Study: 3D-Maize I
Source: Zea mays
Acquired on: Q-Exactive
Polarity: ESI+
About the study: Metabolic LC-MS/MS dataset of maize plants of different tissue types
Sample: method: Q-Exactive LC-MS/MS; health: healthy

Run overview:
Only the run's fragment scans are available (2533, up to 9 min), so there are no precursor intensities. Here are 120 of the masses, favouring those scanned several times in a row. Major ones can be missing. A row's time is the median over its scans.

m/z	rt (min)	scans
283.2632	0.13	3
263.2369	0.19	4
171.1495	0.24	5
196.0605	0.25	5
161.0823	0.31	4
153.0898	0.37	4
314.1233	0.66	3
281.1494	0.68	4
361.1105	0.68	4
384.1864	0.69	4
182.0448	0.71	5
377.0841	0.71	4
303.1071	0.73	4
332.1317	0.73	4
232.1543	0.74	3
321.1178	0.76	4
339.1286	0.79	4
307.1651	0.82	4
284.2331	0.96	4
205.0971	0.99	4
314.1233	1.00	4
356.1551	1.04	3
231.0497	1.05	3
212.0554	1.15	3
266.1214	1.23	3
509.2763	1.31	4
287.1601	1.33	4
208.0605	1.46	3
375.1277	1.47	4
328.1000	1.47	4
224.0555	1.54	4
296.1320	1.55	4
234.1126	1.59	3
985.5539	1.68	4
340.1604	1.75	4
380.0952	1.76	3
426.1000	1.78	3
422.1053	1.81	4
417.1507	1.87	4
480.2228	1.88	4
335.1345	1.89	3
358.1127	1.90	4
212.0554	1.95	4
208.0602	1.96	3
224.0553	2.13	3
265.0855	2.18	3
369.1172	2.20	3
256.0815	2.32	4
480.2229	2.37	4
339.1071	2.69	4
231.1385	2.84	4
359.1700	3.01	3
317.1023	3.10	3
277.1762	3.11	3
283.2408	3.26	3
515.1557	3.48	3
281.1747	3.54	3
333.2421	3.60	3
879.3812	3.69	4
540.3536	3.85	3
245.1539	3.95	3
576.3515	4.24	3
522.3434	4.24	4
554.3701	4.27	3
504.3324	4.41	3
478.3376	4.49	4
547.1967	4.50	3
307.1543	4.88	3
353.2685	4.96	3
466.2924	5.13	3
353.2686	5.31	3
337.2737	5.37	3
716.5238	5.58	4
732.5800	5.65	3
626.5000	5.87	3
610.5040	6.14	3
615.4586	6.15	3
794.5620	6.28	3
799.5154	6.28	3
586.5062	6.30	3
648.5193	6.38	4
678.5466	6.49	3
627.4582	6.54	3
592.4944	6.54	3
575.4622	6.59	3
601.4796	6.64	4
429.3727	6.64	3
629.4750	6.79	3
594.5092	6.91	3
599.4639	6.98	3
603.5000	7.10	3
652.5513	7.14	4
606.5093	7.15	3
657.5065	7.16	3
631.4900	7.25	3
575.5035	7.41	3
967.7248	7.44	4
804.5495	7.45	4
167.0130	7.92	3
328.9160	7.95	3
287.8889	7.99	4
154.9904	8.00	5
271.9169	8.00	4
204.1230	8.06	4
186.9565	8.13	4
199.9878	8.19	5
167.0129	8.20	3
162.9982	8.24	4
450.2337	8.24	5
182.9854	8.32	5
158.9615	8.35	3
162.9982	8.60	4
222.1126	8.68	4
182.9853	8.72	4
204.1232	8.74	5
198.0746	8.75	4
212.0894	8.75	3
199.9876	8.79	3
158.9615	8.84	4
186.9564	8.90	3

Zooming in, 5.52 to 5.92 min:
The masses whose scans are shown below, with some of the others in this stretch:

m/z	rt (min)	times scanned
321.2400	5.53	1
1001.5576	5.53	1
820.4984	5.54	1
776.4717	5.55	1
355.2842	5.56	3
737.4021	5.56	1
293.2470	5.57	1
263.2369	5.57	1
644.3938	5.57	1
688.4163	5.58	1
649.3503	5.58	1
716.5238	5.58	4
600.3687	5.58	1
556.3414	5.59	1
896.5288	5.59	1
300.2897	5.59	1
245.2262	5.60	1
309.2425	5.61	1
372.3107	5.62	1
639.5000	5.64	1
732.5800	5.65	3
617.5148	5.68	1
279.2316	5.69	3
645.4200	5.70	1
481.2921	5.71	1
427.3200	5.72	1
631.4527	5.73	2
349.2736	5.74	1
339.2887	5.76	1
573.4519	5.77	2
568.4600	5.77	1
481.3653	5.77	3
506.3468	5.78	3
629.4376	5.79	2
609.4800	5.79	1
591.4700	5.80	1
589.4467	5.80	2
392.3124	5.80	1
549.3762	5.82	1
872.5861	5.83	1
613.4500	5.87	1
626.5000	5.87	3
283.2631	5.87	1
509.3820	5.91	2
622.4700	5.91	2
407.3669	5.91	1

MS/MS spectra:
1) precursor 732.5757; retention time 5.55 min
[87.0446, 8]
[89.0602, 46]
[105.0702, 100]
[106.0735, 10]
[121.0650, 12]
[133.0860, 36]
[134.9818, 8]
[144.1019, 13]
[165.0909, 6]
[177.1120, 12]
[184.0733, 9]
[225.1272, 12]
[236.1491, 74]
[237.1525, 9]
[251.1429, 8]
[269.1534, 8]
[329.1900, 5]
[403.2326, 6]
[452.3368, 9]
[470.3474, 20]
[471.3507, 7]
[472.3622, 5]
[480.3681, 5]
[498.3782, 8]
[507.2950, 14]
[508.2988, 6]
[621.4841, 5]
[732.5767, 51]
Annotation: [M+H]+ of DGTS 34:4, C44H77NO7 (rule-based lipid annotation).
Peak assignments: 87.0446 C4H7O2+; 105.0702 C8H9+; 121.0650 C8H9O+; 144.1019 C7H14NO2+; 165.0909 C10H13O2+; 225.1272 C16H17O+; 236.1491 C10H22NO5+; 251.1429 C18H19O+; 269.1534 C18H21O2+; 329.1900 C24H25O+; 452.3368 C26H46NO5+; 470.3474 C26H48NO6+; 472.3622 C26H50NO6+; 480.3681 C28H50NO5+; 498.3782 C28H52NO6+; 732.5767 precursor

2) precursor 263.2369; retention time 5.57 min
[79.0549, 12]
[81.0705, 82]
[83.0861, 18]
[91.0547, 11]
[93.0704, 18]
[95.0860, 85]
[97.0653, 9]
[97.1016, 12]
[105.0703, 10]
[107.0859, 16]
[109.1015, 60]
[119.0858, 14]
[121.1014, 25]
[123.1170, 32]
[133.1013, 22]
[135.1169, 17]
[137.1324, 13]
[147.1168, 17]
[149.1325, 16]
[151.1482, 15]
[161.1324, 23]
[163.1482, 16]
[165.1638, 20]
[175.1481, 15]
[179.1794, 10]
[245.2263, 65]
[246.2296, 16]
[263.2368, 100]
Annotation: The ion is C18H31O+. Class: Fatty Acyls.
Peak assignments: 79.0549 C6H7+ (loss of C12H24O); 81.0705 C6H9+ (loss of C12H22O); 83.0861 C6H11+ (loss of C12H20O); 91.0547 C7H7+ (loss of C11H24O); 93.0704 C7H9+ (loss of C11H22O); 95.0860 C7H11+ (loss of C11H20O); 97.0653 C6H9O+ (loss of C12H22); 97.1016 C7H13+ (loss of C11H18O); 105.0703 C8H9+ (loss of C10H22O); 107.0859 C8H11+ (loss of C10H20O); 109.1015 C8H13+ (loss of C10H18O); 119.0858 C9H11+ (loss of C9H20O); 121.1014 C9H13+ (loss of C9H18O); 123.1170 C9H15+ (loss of C9H16O); 133.1013 C10H13+ (loss of C8H18O); 135.1169 C10H15+ (loss of C8H16O); 137.1324 C10H17+ (loss of C8H14O); 147.1168 C11H15+ (loss of C7H16O); 149.1325 C11H17+ (loss of C7H14O); 151.1482 C11H19+ (loss of C7H12O); 161.1324 C12H17+ (loss of C6H14O); 163.1482 C12H19+ (loss of C6H12O); 165.1638 C12H21+ (loss of C6H10O); 175.1481 C13H19+ (loss of C5H12O); 179.1794 C13H23+ (loss of C5H8O); 245.2263 C18H29+ (loss of H2O); 263.2368 precursor

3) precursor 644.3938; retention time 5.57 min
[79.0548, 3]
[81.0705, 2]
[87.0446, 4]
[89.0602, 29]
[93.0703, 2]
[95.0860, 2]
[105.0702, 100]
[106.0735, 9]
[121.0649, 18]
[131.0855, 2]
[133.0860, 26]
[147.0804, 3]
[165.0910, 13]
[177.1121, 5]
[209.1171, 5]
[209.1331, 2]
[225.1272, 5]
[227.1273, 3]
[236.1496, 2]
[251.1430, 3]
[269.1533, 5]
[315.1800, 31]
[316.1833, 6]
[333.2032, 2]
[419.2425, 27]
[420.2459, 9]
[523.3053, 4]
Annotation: By mass alone: 105.0702 C8H9+, 89.0602 C4H9O2+. No confident formula. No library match.

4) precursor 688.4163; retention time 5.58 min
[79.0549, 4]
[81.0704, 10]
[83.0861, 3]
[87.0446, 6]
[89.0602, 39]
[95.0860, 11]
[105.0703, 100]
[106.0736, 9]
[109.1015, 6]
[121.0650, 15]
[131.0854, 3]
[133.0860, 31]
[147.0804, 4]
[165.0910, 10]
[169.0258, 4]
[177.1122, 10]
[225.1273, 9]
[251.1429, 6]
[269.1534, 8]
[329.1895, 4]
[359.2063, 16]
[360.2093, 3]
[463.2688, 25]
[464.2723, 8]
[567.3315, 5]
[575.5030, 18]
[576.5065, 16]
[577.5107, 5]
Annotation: By mass alone: 109.1015 C8H13+, 105.0703 C8H9+, 95.0860 C7H11+, 89.0602 C4H9O2+, 87.0446 C4H7O2+, 81.0704 C6H9+. No confident formula. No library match.

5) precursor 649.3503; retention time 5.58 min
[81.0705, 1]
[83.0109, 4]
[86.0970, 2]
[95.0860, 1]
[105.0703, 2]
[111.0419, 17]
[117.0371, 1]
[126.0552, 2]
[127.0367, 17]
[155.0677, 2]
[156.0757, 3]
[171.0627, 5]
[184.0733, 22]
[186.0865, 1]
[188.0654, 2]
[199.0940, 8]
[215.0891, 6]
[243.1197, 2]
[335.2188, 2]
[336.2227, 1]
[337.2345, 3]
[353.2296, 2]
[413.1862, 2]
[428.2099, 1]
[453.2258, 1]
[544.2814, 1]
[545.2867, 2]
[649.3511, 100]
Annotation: By mass alone: 105.0703 C8H9+, 95.0860 C7H11+, 86.0970 C5H12N+, 81.0705 C6H9+. No confident formula. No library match.

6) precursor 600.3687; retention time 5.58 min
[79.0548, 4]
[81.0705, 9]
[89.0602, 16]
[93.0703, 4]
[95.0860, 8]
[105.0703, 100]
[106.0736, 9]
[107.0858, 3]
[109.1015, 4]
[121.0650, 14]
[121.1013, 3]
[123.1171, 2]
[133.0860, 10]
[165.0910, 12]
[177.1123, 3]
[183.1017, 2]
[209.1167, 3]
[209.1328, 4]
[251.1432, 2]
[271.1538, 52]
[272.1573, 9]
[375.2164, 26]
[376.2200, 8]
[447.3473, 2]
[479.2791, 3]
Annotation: Candidate ion formulas, none certain: C38H50NO5+ 0.55. Under C38H50NO5+: fragments: 375.2164 C22H31O5+, 271.1538 C14H23O5+, 209.1328 C16H17+, 165.0910 C10H13O2+, 121.0650 C8H9O+, 105.0703 C8H9+, 95.0860 C7H11+, 93.0703 C7H9+, 81.0705 C6H9+. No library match.

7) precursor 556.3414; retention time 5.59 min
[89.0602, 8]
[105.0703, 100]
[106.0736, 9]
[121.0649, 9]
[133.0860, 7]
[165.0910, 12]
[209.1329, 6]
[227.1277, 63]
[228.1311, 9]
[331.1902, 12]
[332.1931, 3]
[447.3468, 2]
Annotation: By mass alone: 105.0703 C8H9+, 89.0602 C4H9O2+. No confident formula. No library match.

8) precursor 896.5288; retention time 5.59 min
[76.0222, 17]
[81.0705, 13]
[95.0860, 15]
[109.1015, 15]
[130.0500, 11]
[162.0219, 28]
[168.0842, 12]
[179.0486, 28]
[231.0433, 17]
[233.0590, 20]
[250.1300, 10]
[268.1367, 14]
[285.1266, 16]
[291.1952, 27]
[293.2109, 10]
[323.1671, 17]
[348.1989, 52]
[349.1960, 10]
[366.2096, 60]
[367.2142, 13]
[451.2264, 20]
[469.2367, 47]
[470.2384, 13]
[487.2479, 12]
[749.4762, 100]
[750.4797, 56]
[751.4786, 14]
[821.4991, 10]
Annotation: By mass alone: 130.0500 C5H8NO3+, 109.1015 C8H13+, 95.0860 C7H11+, 81.0705 C6H9+. No confident formula. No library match.

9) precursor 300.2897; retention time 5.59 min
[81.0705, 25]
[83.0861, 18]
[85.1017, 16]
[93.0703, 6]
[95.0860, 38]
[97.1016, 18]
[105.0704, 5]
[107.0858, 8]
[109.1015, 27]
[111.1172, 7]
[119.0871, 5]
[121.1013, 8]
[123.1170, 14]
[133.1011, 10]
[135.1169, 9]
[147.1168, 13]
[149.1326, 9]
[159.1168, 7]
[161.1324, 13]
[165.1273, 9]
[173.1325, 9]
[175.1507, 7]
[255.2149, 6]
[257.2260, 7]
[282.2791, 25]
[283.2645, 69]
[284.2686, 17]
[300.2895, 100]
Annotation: Likely Palmitoylethanolamide, CCCCCCCCCCCCCCCC(=O)NCCO or a close isomer (C18H37NO2, [M+H]+). Class: Organonitrogen compounds.
Peak assignments: 81.0705 C6H9+; 83.0861 C6H11+; 85.1017 C6H13+; 93.0703 C7H9+; 95.0860 C7H11+; 97.1016 C7H13+; 105.0704 C8H9+; 107.0858 C8H11+; 109.1015 C8H13+; 111.1172 C8H15+ (loss of C10H23NO2); 121.1013 C9H13+; 123.1170 C9H15+; 133.1011 C10H13+; 135.1169 C10H15+; 147.1168 C11H15+; 149.1326 C11H17+; 161.1324 C12H17+; 165.1273 C11H17O+; 282.2791 C18H36NO+ (loss of H2O); 283.2645 C18H35O2+ (loss of NH3); 300.2895 precursor

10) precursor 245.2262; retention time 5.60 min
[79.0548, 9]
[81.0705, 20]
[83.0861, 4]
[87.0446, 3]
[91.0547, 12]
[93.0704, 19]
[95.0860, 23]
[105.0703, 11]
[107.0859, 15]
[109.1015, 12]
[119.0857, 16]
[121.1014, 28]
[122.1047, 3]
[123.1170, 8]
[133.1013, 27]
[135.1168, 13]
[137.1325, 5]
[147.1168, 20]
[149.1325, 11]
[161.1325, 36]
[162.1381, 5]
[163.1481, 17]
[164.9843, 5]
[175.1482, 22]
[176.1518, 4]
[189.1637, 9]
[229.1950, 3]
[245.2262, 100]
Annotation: The ion is C18H29+.
Peak assignments: 79.0548 C6H7+ (loss of C12H22); 81.0705 C6H9+ (loss of C12H20); 83.0861 C6H11+ (loss of C12H18); 91.0547 C7H7+ (loss of C11H22); 93.0704 C7H9+ (loss of C11H20); 95.0860 C7H11+ (loss of C11H18); 105.0703 C8H9+ (loss of C10H20); 107.0859 C8H11+ (loss of C10H18); 109.1015 C8H13+ (loss of C10H16); 119.0857 C9H11+ (loss of C9H18); 121.1014 C9H13+ (loss of C9H16); 123.1170 C9H15+ (loss of C9H14); 133.1013 C10H13+ (loss of C8H16); 135.1168 C10H15+ (loss of C8H14); 137.1325 C10H17+ (loss of C8H12); 147.1168 C11H15+ (loss of C7H14); 149.1325 C11H17+ (loss of C7H12); 161.1325 C12H17+ (loss of C6H12); 163.1481 C12H19+ (loss of C6H10); 175.1482 C13H19+ (loss of C5H10); 189.1637 C14H21+ (loss of C4H8); 229.1950 C17H25+ (loss of CH4); 245.2262 precursor

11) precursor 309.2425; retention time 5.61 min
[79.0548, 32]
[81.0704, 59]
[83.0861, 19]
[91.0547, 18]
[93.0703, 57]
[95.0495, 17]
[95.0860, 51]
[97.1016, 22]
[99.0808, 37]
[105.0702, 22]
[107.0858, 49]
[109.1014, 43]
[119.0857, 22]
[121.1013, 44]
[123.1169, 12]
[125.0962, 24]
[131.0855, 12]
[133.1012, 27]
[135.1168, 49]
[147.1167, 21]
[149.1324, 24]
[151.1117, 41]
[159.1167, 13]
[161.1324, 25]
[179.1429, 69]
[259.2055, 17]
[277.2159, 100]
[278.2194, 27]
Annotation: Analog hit: FA 18:3;O | [M+H]+ | delta +14.0157 | +CH2. That gives C19H32O3 ([M+H]+). Most simply one more CH2 (methylated form or homolog), position undetermined. The link is tentative.
Peak assignments: 79.0548 C6H7+; 81.0704 C6H9+; 83.0861 C6H11+; 91.0547 C7H7+; 93.0703 C7H9+; 95.0495 C6H7O+; 95.0860 C7H11+; 97.1016 C7H13+; 99.0808 C6H11O+; 105.0702 C8H9+; 107.0858 C8H11+; 109.1014 C8H13+; 119.0857 C9H11+ (loss of C10H22O3); 121.1013 C9H13+ (loss of C10H20O3); 123.1169 C9H15+ (loss of C10H18O3); 131.0855 C10H11+; 133.1012 C10H13+ (loss of C9H20O3); 135.1168 C10H15+ (loss of C9H18O3); 147.1167 C11H15+ (loss of C8H18O3); 149.1324 C11H17+ (loss of C8H16O3); 151.1117 C10H15O+ (loss of C9H18O2); 159.1167 C12H15+; 161.1324 C12H17+ (loss of C7H16O3); 179.1429 C12H19O+ (loss of C7H14O2); 277.2159 C18H29O2+ (loss of CH4O)

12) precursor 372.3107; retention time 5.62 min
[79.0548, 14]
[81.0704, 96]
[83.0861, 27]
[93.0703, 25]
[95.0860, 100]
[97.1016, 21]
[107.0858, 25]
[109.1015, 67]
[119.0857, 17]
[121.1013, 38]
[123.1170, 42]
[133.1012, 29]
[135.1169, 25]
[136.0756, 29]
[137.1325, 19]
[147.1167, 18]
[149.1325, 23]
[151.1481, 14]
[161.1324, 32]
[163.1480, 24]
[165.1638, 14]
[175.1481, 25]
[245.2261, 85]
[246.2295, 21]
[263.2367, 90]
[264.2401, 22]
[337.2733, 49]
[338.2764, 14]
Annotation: The ion is C21H42NO4+.
Peak assignments: 79.0548 C6H7+; 81.0704 C6H9+; 83.0861 C6H11+; 93.0703 C7H9+; 95.0860 C7H11+; 97.1016 C7H13+; 107.0858 C8H11+; 109.1015 C8H13+; 119.0857 C9H11+; 121.1013 C9H13+; 123.1170 C9H15+; 133.1012 C10H13+; 135.1169 C10H15+; 137.1325 C10H17+; 147.1167 C11H15+; 149.1325 C11H17+; 151.1481 C11H19+; 161.1324 C12H17+; 163.1480 C12H19+; 165.1638 C12H21+; 175.1481 C13H19+; 245.2261 C18H29+; 263.2367 C18H31O+; 337.2733 C21H37O3+ (loss of H2O + NH3)

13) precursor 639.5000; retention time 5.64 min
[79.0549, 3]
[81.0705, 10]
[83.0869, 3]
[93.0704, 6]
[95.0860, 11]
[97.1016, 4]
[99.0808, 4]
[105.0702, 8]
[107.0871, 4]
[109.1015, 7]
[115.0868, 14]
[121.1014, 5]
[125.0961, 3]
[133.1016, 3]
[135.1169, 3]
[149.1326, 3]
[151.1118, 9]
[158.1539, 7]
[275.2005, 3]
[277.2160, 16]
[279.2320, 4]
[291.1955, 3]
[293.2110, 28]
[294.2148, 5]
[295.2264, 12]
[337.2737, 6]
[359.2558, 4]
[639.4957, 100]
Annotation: By mass alone: 149.1326 C11H17+, 135.1169 C10H15+, 133.1016 C10H13+, 121.1014 C9H13+, 115.0868 C5H11N2O+, 109.1015 C8H13+, 105.0702 C8H9+, 99.0808 C6H11O+, 97.1016 C7H13+, 95.0860 C7H11+, 93.0704 C7H9+, 81.0705 C6H9+, 79.0549 C6H7+. No confident formula. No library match.

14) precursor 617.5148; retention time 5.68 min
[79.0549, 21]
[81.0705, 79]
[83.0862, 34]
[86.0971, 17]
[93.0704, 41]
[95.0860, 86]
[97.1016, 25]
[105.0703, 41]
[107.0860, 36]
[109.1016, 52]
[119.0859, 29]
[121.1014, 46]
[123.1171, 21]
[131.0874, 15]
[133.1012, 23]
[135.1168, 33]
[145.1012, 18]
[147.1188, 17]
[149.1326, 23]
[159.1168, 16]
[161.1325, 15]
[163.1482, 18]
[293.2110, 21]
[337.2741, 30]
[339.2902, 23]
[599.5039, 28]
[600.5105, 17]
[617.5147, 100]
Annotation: Neutral losses: H2O to 599.5039. By mass alone: 163.1482 C12H19+, 161.1325 C12H17+, 159.1168 C12H15+, 149.1326 C11H17+, 145.1012 C11H13+, 135.1168 C10H15+, 133.1012 C10H13+, 123.1171 C9H15+, 121.1014 C9H13+, 119.0859 C9H11+, 109.1016 C8H13+, 107.0860 C8H11+, 105.0703 C8H9+, 97.1016 C7H13+, 95.0860 C7H11+, 93.0704 C7H9+, 86.0971 C5H12N+, 83.0862 C6H11+, 81.0705 C6H9+, 79.0549 C6H7+. No confident formula. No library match.

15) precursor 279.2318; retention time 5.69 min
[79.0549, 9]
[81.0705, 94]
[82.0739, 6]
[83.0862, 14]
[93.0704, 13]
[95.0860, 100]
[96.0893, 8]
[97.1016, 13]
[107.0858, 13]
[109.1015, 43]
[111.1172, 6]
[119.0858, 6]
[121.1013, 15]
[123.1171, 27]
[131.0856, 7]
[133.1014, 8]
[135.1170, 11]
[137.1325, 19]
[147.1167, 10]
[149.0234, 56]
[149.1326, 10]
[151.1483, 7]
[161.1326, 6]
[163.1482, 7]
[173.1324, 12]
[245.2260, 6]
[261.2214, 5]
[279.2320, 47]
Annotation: Probably FA 18:3, C18H30O2, as [M+H]+.
Peak assignments: 79.0549 C6H7+; 81.0705 C6H9+ (loss of C12H22O2); 83.0862 C6H11+ (loss of C12H20O2); 93.0704 C7H9+ (loss of C11H22O2); 95.0860 C7H11+ (loss of C11H20O2); 97.1016 C7H13+ (loss of C11H18O2); 107.0858 C8H11+ (loss of C10H20O2); 109.1015 C8H13+ (loss of C10H18O2); 111.1172 C8H15+ (loss of C10H16O2); 119.0858 C9H11+ (loss of C9H20O2); 121.1013 C9H13+ (loss of C9H18O2); 123.1171 C9H15+ (loss of C9H16O2); 131.0856 C10H11+; 133.1014 C10H13+ (loss of C8H18O2); 135.1170 C10H15+ (loss of C8H16O2); 137.1325 C10H17+ (loss of C8H14O2); 147.1167 C11H15+ (loss of C7H16O2); 149.1326 C11H17+ (loss of C7H14O2); 151.1483 C11H19+ (loss of C7H12O2); 161.1326 C12H17+ (loss of C6H14O2); 163.1482 C12H19+ (loss of C6H12O2); 261.2214 C18H29O+ (loss of H2O); 279.2320 precursor

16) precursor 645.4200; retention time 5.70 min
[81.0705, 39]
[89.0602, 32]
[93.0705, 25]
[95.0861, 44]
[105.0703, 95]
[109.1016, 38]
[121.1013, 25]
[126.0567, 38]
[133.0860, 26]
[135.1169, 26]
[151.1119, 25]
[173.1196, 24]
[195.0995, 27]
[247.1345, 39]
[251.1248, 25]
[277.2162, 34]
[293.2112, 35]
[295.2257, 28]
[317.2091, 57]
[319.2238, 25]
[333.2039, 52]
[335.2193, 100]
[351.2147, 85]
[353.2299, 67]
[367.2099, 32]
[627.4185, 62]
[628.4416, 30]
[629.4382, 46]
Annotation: By mass alone: 135.1169 C10H15+, 121.1013 C9H13+, 109.1016 C8H13+, 105.0703 C8H9+, 95.0861 C7H11+, 93.0705 C7H9+, 89.0602 C4H9O2+, 81.0705 C6H9+. No confident formula. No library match.

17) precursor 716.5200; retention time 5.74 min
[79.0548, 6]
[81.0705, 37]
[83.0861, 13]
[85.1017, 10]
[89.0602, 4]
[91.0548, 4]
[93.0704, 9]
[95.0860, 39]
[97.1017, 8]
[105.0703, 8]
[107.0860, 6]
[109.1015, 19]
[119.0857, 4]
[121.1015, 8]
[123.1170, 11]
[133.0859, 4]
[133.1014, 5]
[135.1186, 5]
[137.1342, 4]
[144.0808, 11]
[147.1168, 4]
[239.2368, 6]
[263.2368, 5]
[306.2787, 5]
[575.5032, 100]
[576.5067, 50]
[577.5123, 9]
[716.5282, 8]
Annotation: [M+H]+ of PE 34:2, C39H74NO8P (rule-based lipid annotation). Only the total of carbons and double bonds is known.
Peak assignments: 79.0548 C6H7+; 81.0705 C6H9+; 83.0861 C6H11+; 85.1017 C6H13+; 91.0548 C7H7+; 93.0704 C7H9+; 95.0860 C7H11+; 97.1017 C7H13+; 105.0703 C8H9+; 107.0860 C8H11+; 109.1015 C8H13+; 121.1015 C9H13+; 123.1170 C9H15+; 133.1014 C10H13+; 144.0808 C10H10N+; 239.2368 C16H31O+; 263.2368 C18H31O+; 306.2787 C20H36NO+; 575.5032 C37H67O4+ (loss of C2H8NO4P); 716.5282 precursor

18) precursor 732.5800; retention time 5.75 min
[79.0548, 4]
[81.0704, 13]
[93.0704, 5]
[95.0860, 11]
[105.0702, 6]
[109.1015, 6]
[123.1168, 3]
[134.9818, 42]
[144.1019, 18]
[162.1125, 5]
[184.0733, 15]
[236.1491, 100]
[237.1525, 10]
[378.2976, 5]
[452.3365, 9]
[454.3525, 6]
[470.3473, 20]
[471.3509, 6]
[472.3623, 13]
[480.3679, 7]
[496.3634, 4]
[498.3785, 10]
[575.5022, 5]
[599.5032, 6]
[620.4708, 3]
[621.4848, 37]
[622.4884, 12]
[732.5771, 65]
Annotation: DGTS 34:4, C44H77NO7, [M+H]+; DGTS or DGTA betaine lipid by its class-specific fragments.
Peak assignments: 81.0704 C6H9+; 93.0704 C7H9+; 95.0860 C7H11+; 105.0702 C8H9+; 109.1015 C8H13+; 144.1019 C7H14NO2+; 162.1125 C7H16NO3+; 236.1491 C10H22NO5+; 452.3365 C26H46NO5+; 454.3525 C26H48NO5+; 470.3473 C26H48NO6+; 472.3623 C26H50NO6+; 480.3679 C28H50NO5+; 496.3634 C28H50NO6+; 498.3785 C28H52NO6+; 575.5022 C37H67O4+ (loss of C7H11NO3); 599.5032 C39H67O4+ (loss of C5H11NO3); 732.5771 precursor

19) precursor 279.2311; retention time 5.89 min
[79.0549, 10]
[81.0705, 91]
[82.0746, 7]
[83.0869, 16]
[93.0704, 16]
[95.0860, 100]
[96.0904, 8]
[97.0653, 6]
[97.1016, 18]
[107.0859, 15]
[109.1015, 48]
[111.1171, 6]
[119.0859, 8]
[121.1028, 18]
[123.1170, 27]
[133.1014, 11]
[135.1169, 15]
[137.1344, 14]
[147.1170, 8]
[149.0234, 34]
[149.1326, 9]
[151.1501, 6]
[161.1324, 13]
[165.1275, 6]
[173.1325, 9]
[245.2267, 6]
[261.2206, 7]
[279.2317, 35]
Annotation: The ion is C18H31O2+. Class: Fatty Acyls.
Peak assignments: 79.0549 C6H7+; 81.0705 C6H9+ (loss of C12H22O2); 93.0704 C7H9+ (loss of C11H22O2); 95.0860 C7H11+ (loss of C11H20O2); 97.0653 C6H9O+ (loss of C12H22O); 97.1016 C7H13+ (loss of C11H18O2); 107.0859 C8H11+ (loss of C10H20O2); 109.1015 C8H13+ (loss of C10H18O2); 111.1171 C8H15+ (loss of C10H16O2); 119.0859 C9H11+ (loss of C9H20O2); 123.1170 C9H15+ (loss of C9H16O2); 133.1014 C10H13+ (loss of C8H18O2); 135.1169 C10H15+ (loss of C8H16O2); 147.1170 C11H15+ (loss of C7H16O2); 149.1326 C11H17+ (loss of C7H14O2); 161.1324 C12H17+ (loss of C6H14O2); 165.1275 C11H17O+ (loss of C7H14O); 261.2206 C18H29O+ (loss of H2O); 279.2317 precursor

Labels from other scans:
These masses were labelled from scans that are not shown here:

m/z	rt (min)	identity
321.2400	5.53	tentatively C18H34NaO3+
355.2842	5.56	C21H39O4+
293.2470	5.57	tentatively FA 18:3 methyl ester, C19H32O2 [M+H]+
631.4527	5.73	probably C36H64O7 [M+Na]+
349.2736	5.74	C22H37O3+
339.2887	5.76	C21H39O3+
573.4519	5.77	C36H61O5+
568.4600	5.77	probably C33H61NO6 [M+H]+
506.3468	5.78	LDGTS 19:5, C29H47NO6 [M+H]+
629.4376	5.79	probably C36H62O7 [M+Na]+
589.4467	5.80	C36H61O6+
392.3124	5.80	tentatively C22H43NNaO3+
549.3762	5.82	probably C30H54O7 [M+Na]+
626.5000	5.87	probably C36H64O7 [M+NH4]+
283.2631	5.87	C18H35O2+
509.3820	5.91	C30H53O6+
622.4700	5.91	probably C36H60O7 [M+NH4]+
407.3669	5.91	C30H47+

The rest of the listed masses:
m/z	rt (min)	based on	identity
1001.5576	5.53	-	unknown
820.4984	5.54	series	probably a PEG-type polymer or detergent, one of a series 44.026 Da apart in neutral mass
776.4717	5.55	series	probably a PEG-type polymer or detergent, one of a series 44.026 Da apart in neutral mass
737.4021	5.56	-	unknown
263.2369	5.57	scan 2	C18H31O+
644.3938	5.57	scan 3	unknown
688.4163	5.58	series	probably a PEG-type polymer or detergent, one of a series 44.026 Da apart in neutral mass
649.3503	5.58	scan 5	unknown
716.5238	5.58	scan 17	PE 34:2, C39H74NO8P [M+H]+
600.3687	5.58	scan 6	unknown
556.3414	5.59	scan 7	unknown
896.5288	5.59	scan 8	unknown
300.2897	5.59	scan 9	likely Palmitoylethanolamide or an isomer, C18H37NO2 [M+H]+
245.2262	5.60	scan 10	C18H29+
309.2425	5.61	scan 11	probably C19H32O3 [M+H]+
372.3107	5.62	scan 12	C21H42NO4+
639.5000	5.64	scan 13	unknown
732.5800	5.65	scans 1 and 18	DGTS 34:4, C44H77NO7 [M+H]+
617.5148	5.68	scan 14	unknown
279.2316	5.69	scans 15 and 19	likely FA 18:3, C18H30O2 [M+H]+
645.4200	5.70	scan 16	unknown
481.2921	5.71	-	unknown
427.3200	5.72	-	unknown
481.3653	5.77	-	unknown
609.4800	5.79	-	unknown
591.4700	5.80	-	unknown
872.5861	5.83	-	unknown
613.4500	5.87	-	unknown